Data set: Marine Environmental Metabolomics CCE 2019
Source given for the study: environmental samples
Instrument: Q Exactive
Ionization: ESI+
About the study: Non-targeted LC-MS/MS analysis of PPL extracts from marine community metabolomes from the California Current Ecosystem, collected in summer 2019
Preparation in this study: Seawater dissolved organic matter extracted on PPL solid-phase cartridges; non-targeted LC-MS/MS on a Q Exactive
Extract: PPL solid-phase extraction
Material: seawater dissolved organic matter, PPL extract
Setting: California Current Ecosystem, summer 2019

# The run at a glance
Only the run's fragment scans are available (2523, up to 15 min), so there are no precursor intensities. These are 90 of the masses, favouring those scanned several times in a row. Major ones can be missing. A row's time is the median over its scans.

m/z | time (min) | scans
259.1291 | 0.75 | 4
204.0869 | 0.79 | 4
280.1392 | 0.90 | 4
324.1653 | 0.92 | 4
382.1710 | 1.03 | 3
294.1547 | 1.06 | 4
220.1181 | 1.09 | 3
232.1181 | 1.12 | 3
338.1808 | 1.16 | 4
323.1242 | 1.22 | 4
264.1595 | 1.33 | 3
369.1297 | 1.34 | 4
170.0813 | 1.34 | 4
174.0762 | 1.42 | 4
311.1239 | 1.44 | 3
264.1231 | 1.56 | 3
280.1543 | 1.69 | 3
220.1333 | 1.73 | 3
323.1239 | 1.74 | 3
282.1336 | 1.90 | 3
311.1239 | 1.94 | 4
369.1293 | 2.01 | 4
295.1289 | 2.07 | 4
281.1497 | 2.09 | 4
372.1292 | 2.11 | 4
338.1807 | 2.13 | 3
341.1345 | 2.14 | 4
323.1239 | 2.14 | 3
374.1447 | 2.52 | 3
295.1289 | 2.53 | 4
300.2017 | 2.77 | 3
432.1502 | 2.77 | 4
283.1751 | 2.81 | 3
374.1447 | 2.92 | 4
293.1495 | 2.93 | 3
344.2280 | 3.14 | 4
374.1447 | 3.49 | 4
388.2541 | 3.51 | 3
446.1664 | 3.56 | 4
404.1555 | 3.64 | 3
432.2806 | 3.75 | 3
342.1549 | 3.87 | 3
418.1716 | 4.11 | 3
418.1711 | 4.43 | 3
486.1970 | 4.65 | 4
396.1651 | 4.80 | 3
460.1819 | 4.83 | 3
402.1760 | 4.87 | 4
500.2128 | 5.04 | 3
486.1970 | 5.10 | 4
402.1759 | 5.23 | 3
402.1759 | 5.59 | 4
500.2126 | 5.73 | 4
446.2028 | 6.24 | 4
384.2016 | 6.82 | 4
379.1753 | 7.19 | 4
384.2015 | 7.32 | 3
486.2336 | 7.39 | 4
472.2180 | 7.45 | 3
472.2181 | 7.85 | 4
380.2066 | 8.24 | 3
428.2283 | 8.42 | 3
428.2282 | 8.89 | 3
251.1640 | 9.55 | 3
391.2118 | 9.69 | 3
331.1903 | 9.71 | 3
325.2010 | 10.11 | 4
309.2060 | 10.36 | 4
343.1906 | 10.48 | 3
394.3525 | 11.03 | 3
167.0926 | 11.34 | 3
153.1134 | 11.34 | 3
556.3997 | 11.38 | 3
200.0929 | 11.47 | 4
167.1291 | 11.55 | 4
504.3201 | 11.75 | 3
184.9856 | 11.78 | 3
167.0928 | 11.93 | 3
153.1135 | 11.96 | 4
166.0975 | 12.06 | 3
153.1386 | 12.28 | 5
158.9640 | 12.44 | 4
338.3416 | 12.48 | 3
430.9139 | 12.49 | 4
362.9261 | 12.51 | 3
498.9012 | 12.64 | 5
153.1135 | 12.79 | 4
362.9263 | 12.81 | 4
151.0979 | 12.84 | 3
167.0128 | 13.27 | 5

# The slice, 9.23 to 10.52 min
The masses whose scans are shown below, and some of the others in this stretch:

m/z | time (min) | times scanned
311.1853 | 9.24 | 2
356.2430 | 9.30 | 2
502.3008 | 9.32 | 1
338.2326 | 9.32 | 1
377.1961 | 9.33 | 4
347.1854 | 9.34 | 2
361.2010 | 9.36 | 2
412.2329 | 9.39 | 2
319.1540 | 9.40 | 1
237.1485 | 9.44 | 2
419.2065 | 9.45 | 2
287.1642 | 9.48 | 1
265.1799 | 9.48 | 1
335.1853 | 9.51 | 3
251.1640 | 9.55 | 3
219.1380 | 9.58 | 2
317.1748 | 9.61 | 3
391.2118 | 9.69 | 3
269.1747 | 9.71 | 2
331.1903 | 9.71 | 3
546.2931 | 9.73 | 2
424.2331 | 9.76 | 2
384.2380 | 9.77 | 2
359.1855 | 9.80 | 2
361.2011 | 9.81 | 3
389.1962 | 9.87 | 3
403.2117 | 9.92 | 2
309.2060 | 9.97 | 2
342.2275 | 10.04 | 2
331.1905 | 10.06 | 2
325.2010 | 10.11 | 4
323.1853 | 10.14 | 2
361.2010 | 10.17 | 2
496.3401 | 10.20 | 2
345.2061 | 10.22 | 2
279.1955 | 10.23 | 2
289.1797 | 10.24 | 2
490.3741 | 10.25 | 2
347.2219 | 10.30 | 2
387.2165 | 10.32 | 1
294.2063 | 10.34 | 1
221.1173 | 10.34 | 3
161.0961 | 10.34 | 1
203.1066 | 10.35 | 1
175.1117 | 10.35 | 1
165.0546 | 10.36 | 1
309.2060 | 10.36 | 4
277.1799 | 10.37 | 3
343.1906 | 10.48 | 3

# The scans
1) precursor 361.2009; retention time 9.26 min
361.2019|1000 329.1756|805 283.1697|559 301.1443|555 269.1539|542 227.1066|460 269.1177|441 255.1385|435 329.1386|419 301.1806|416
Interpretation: Ion formula C21H29O5+; adduct and structure open. Estimated probability 0.99.
Annotated peaks:
  227.1066 = C15H15O2+
  255.1385 = C17H19O2+
  269.1539 = C18H21O2+ loss of C3H8O3
  283.1697 = C19H23O2+ loss of C2H6O3
  301.1443 = C18H21O4+ loss of C3H8O
  301.1806 = C19H25O3+ loss of C2H4O2
  329.1756 = C20H25O4+ loss of CH4O
  361.2019 = C21H29O5+ precursor

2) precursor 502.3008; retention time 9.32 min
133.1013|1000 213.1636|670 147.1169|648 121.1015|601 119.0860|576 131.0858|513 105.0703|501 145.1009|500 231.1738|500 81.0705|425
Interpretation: Likely formula C25H40O9 ([M+NH4]+, ion C25H44NO9+). Estimated probability 0.90.
Annotated peaks:
  81.0705 = C6H9+
  105.0703 = C8H9+
  119.0860 = C9H11+
  121.1015 = C9H13+
  131.0858 = C10H11+
  133.1013 = C10H13+
  145.1009 = C11H13+
  147.1169 = C11H15+
  213.1636 = C16H21+

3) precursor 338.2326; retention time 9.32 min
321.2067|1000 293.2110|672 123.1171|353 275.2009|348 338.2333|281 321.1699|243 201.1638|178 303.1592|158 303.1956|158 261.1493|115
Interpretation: Likely formula C19H28O4 ([M+NH4]+, ion C19H32NO4+). Estimated probability 0.95.
Annotated peaks:
  123.1171 = C9H15+
  201.1638 = C15H21+
  261.1493 = C16H21O3+
  275.2009 = C18H27O2+ loss of CH5NO2
  303.1956 = C19H27O3+ loss of H2O + NH3
  321.2067 = C19H29O4+ loss of NH3
  338.2333 = C19H32NO4+ precursor

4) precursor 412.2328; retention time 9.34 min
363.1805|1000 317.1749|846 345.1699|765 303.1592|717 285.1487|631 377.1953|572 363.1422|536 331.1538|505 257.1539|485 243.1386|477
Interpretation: Likely formula C21H30O7 ([M+NH4]+, ion C21H34NO7+). Estimated probability 0.96.
Annotated peaks:
  285.1487 = C18H21O3+
  303.1592 = C18H23O4+
  317.1749 = C19H25O4+
  345.1699 = C20H25O5+
  363.1805 = C20H27O6+

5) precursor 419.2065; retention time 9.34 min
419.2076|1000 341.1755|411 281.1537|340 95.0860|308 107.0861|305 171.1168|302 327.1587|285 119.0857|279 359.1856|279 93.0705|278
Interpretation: Ion formula C23H31O7+; adduct and structure open. Estimated probability 0.99.
Annotated peaks:
  93.0705 = C7H9+
  95.0860 = C7H11+
  107.0861 = C8H11+
  119.0857 = C9H11+
  171.1168 = C13H15+
  281.1537 = C19H21O2+
  341.1755 = C21H25O4+ loss of C2H6O3
  359.1856 = C21H27O5+ loss of C2H4O2
  419.2076 = C23H31O7+ precursor

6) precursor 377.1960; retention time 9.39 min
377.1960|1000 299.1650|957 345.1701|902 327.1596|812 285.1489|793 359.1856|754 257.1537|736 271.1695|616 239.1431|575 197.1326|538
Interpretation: Ion formula C21H29O6+; adduct and structure open. Estimated probability 1.00.
Annotated peaks:
  197.1326 = C15H17+
  239.1431 = C17H19O+
  257.1537 = C17H21O2+
  271.1695 = C18H23O2+
  285.1489 = C18H21O3+ loss of C3H8O3
  299.1650 = C19H23O3+ loss of C2H6O3
  327.1596 = C20H23O4+
  345.1701 = C20H25O5+ loss of CH4O
  359.1856 = C21H27O5+ loss of H2O
  377.1960 = C21H29O6+ precursor

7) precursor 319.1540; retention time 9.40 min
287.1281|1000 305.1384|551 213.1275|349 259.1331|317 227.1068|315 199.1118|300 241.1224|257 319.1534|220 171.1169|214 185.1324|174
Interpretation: Ion formula C18H23O5+; adduct and structure open. Estimated probability 1.00.
Annotated peaks:
  171.1169 = C13H15+
  185.1324 = C14H17+
  199.1118 = C14H15O+
  213.1275 = C15H17O+
  227.1068 = C15H15O2+ loss of C3H8O3
  241.1224 = C16H17O2+ loss of C2H6O3
  259.1331 = C16H19O3+ loss of C2H4O2
  287.1281 = C17H19O4+ loss of CH4O
  305.1384 = C17H21O5+ loss of CH2
  319.1534 = C18H23O5+ precursor

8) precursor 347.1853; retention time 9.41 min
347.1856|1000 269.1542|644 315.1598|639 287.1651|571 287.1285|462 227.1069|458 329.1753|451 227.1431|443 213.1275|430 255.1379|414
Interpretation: Ion formula C20H27O5+; adduct and structure open. Estimated probability 1.00.
Annotated peaks:
  213.1275 = C15H17O+
  227.1069 = C15H15O2+
  227.1431 = C16H19O+
  255.1379 = C17H19O2+ loss of C3H8O3
  269.1542 = C18H21O2+ loss of C2H6O3
  287.1285 = C17H19O4+ loss of C3H8O
  287.1651 = C18H23O3+ loss of C2H4O2
  315.1598 = C19H23O4+ loss of CH4O
  329.1753 = C20H25O4+ loss of H2O
  347.1856 = C20H27O5+ precursor

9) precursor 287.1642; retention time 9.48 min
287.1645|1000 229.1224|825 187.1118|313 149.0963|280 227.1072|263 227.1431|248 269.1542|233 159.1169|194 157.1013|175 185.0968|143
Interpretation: Ion formula C18H23O3+; adduct and structure open. Estimated probability 1.00.
Annotated peaks:
  149.0963 = C10H13O+
  157.1013 = C12H13+
  159.1169 = C12H15+
  185.0968 = C13H13O+
  187.1118 = C13H15O+
  227.1072 = C15H15O2+ loss of C3H8O
  227.1431 = C16H19O+ loss of C2H4O2
  229.1224 = C15H17O2+ loss of C3H6O
  269.1542 = C18H21O2+ loss of H2O
  287.1645 = C18H23O3+ precursor

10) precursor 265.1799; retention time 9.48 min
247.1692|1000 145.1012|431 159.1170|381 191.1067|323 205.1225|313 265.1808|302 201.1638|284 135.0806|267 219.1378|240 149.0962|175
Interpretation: Likely formula C16H24O3 ([M+H]+, ion C16H25O3+). Estimated probability 0.86.
Annotated peaks:
  135.0806 = C9H11O+
  145.1012 = C11H13+
  149.0962 = C10H13O+
  159.1170 = C12H15+
  191.1067 = C12H15O2+ loss of C4H10O
  201.1638 = C15H21+ loss of CH2O2 + H2O
  205.1225 = C13H17O2+ loss of C3H8O
  219.1378 = C14H19O2+ loss of C2H6O
  247.1692 = C16H23O2+ loss of H2O
  265.1808 = C16H25O3+ precursor

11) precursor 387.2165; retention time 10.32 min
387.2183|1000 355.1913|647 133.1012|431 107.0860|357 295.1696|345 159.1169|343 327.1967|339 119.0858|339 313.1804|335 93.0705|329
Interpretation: Ion formula C23H31O5+; adduct and structure open. Estimated probability 1.00.
Annotated peaks:
  93.0705 = C7H9+
  107.0860 = C8H11+
  119.0858 = C9H11+
  133.1012 = C10H13+
  159.1169 = C12H15+
  295.1696 = C20H23O2+ loss of C3H8O3
  313.1804 = C20H25O3+ loss of C3H6O2
  327.1967 = C21H27O3+ loss of C2H4O2
  355.1913 = C22H27O4+ loss of CH4O
  387.2183 = C23H31O5+ precursor

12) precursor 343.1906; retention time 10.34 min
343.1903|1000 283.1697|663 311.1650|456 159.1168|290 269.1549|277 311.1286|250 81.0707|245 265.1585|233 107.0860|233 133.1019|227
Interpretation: Ion formula C21H27O4+; adduct and structure open. Estimated probability 1.00.
Annotated peaks:
  81.0707 = C6H9+
  107.0860 = C8H11+
  133.1019 = C10H13+
  159.1168 = C12H15+
  269.1549 = C18H21O2+ loss of C3H6O2
  283.1697 = C19H23O2+ loss of C2H4O2
  311.1650 = C20H23O3+ loss of CH4O
  343.1903 = C21H27O4+ precursor

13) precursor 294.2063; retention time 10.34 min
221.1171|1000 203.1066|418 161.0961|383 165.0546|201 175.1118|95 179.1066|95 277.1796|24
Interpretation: Ion formula C17H28NO3+; adduct and structure open. Estimated probability 1.00. Class: Benzene and substituted derivatives.
Annotated peaks:
  161.0961 = C11H13O+
  165.0546 = C9H9O3+
  175.1118 = C12H15O+
  179.1066 = C11H15O2+
  221.1171 = C13H17O3+ loss of C4H11N

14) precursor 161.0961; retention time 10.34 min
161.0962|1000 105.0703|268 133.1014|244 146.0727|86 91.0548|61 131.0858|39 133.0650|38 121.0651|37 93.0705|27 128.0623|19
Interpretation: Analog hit: 4-Phenyl-3-buten-2-one | CC(=O)C=Cc1ccccc1 | [M+H]+ | delta +14.0157 | +CH2. 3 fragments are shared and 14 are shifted. Formula C11H12O, [M+H]+. Probably one more CH2 (methylated form or homolog); the site is not known. Treat the relationship as a lead only.
Annotated peaks:
  91.0548 = C7H7+ loss of C4H6O
  93.0705 = C7H9+ loss of C4H4O
  105.0703 = C8H9+ loss of C3H4O
  121.0651 = C8H9O+ loss of C3H4
  131.0858 = C10H11+ loss of CH2O
  133.1014 = C10H13+ loss of CO
  146.0727 = C10H10O+•
  161.0962 = C11H13O+ precursor

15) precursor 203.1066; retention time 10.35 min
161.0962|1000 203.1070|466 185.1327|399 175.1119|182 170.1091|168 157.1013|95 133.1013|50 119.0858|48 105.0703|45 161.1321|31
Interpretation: Ion formula C13H15O2+; adduct and structure open. Estimated probability 1.00.
Annotated peaks:
  105.0703 = C8H9+ loss of C5H6O2
  119.0858 = C9H11+ loss of C4H4O2
  133.1013 = C10H13+ loss of C3H2O2
  157.1013 = C12H13+ loss of CH2O2
  161.0962 = C11H13O+ loss of C2H2O
  175.1119 = C12H15O+ loss of CO
  203.1070 = C13H15O2+ precursor

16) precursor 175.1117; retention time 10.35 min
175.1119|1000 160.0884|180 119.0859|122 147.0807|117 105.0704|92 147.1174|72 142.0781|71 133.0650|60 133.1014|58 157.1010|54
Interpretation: Ion formula C12H15O+; adduct and structure open. Estimated probability 1.00.
Annotated peaks:
  105.0704 = C8H9+ loss of C4H6O
  119.0859 = C9H11+ loss of C3H4O
  133.0650 = C9H9O+ loss of C3H6
  133.1014 = C10H13+ loss of C2H2O
  142.0781 = C11H10+•
  147.0807 = C10H11O+ loss of C2H4
  147.1174 = C11H15+ loss of CO
  157.1010 = C12H13+ loss of H2O
  160.0884 = C11H12O+•
  175.1119 = C12H15O+ precursor

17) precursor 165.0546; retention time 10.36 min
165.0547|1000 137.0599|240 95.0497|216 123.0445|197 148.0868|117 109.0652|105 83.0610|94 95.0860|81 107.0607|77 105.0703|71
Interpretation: Ion formula C9H9O3+; adduct and structure open. Estimated probability 1.00.
Annotated peaks:
  95.0497 = C6H7O+ loss of C3H2O2
  109.0652 = C7H9O+ loss of C2O2
  123.0445 = C7H7O2+ loss of C2H2O
  137.0599 = C8H9O2+ loss of CO
  165.0547 = C9H9O3+ precursor

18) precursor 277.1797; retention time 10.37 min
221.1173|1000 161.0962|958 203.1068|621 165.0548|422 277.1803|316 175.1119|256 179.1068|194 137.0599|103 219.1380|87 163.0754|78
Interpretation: Ion formula C17H25O3+; adduct and structure open. Estimated probability 1.00.
Annotated peaks:
  137.0599 = C8H9O2+
  161.0962 = C11H13O+
  163.0754 = C10H11O2+
  165.0548 = C9H9O3+
  175.1119 = C12H15O+
  179.1068 = C11H15O2+ loss of C6H10O
  203.1068 = C13H15O2+ loss of C4H10O
  219.1380 = C14H19O2+ loss of C3H6O
  221.1173 = C13H17O3+ loss of C4H8
  277.1803 = C17H25O3+ precursor

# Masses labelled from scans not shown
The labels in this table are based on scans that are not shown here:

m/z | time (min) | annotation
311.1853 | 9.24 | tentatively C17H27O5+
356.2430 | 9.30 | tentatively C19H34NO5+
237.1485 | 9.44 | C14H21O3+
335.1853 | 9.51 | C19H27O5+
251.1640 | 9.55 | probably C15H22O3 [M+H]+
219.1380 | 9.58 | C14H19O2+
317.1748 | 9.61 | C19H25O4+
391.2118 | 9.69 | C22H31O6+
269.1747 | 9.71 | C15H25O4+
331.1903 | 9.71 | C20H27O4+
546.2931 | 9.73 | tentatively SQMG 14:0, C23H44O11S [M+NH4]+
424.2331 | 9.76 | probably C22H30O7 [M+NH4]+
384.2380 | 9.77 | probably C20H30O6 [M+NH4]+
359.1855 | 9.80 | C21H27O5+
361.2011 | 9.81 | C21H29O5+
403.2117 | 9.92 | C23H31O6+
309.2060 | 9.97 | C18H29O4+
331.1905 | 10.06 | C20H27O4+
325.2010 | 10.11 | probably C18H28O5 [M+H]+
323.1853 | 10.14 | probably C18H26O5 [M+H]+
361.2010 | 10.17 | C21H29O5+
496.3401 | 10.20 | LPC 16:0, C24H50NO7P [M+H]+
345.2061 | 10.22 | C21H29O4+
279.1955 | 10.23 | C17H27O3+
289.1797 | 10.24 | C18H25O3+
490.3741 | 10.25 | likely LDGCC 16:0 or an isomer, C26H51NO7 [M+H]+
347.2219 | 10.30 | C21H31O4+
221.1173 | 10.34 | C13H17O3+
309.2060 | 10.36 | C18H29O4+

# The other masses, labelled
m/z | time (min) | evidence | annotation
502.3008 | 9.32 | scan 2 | probably C25H40O9 [M+NH4]+
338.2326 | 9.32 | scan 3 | probably C19H28O4 [M+NH4]+
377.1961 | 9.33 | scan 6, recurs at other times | C21H29O6+ (perhaps background, or a peak's tail)
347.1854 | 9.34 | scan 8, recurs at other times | C20H27O5+ (perhaps background, or a peak's tail)
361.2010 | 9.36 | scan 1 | C21H29O5+
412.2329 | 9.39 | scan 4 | probably C21H30O7 [M+NH4]+
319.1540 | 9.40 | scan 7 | C18H23O5+
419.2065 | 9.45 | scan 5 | C23H31O7+
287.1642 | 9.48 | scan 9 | C18H23O3+
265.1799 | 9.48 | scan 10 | probably C16H24O3 [M+H]+
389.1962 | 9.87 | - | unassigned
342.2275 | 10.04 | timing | probably [M+NH4]+ of the molecule that gives 325.2010 (C18H28O5)
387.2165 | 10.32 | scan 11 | C23H31O5+
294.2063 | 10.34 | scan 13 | C17H28NO3+
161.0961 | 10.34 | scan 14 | probably C11H12O [M+H]+
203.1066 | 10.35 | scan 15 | C13H15O2+
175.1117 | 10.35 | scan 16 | C12H15O+
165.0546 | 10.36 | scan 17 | C9H9O3+
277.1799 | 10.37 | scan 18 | C17H25O3+
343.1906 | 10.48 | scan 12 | C21H27O4+

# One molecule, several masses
- At 10.11 min, 2 masses probably come from one molecule, C18H28O5: 325.2010 [M+H]+ and 342.2275 [M+NH4]+.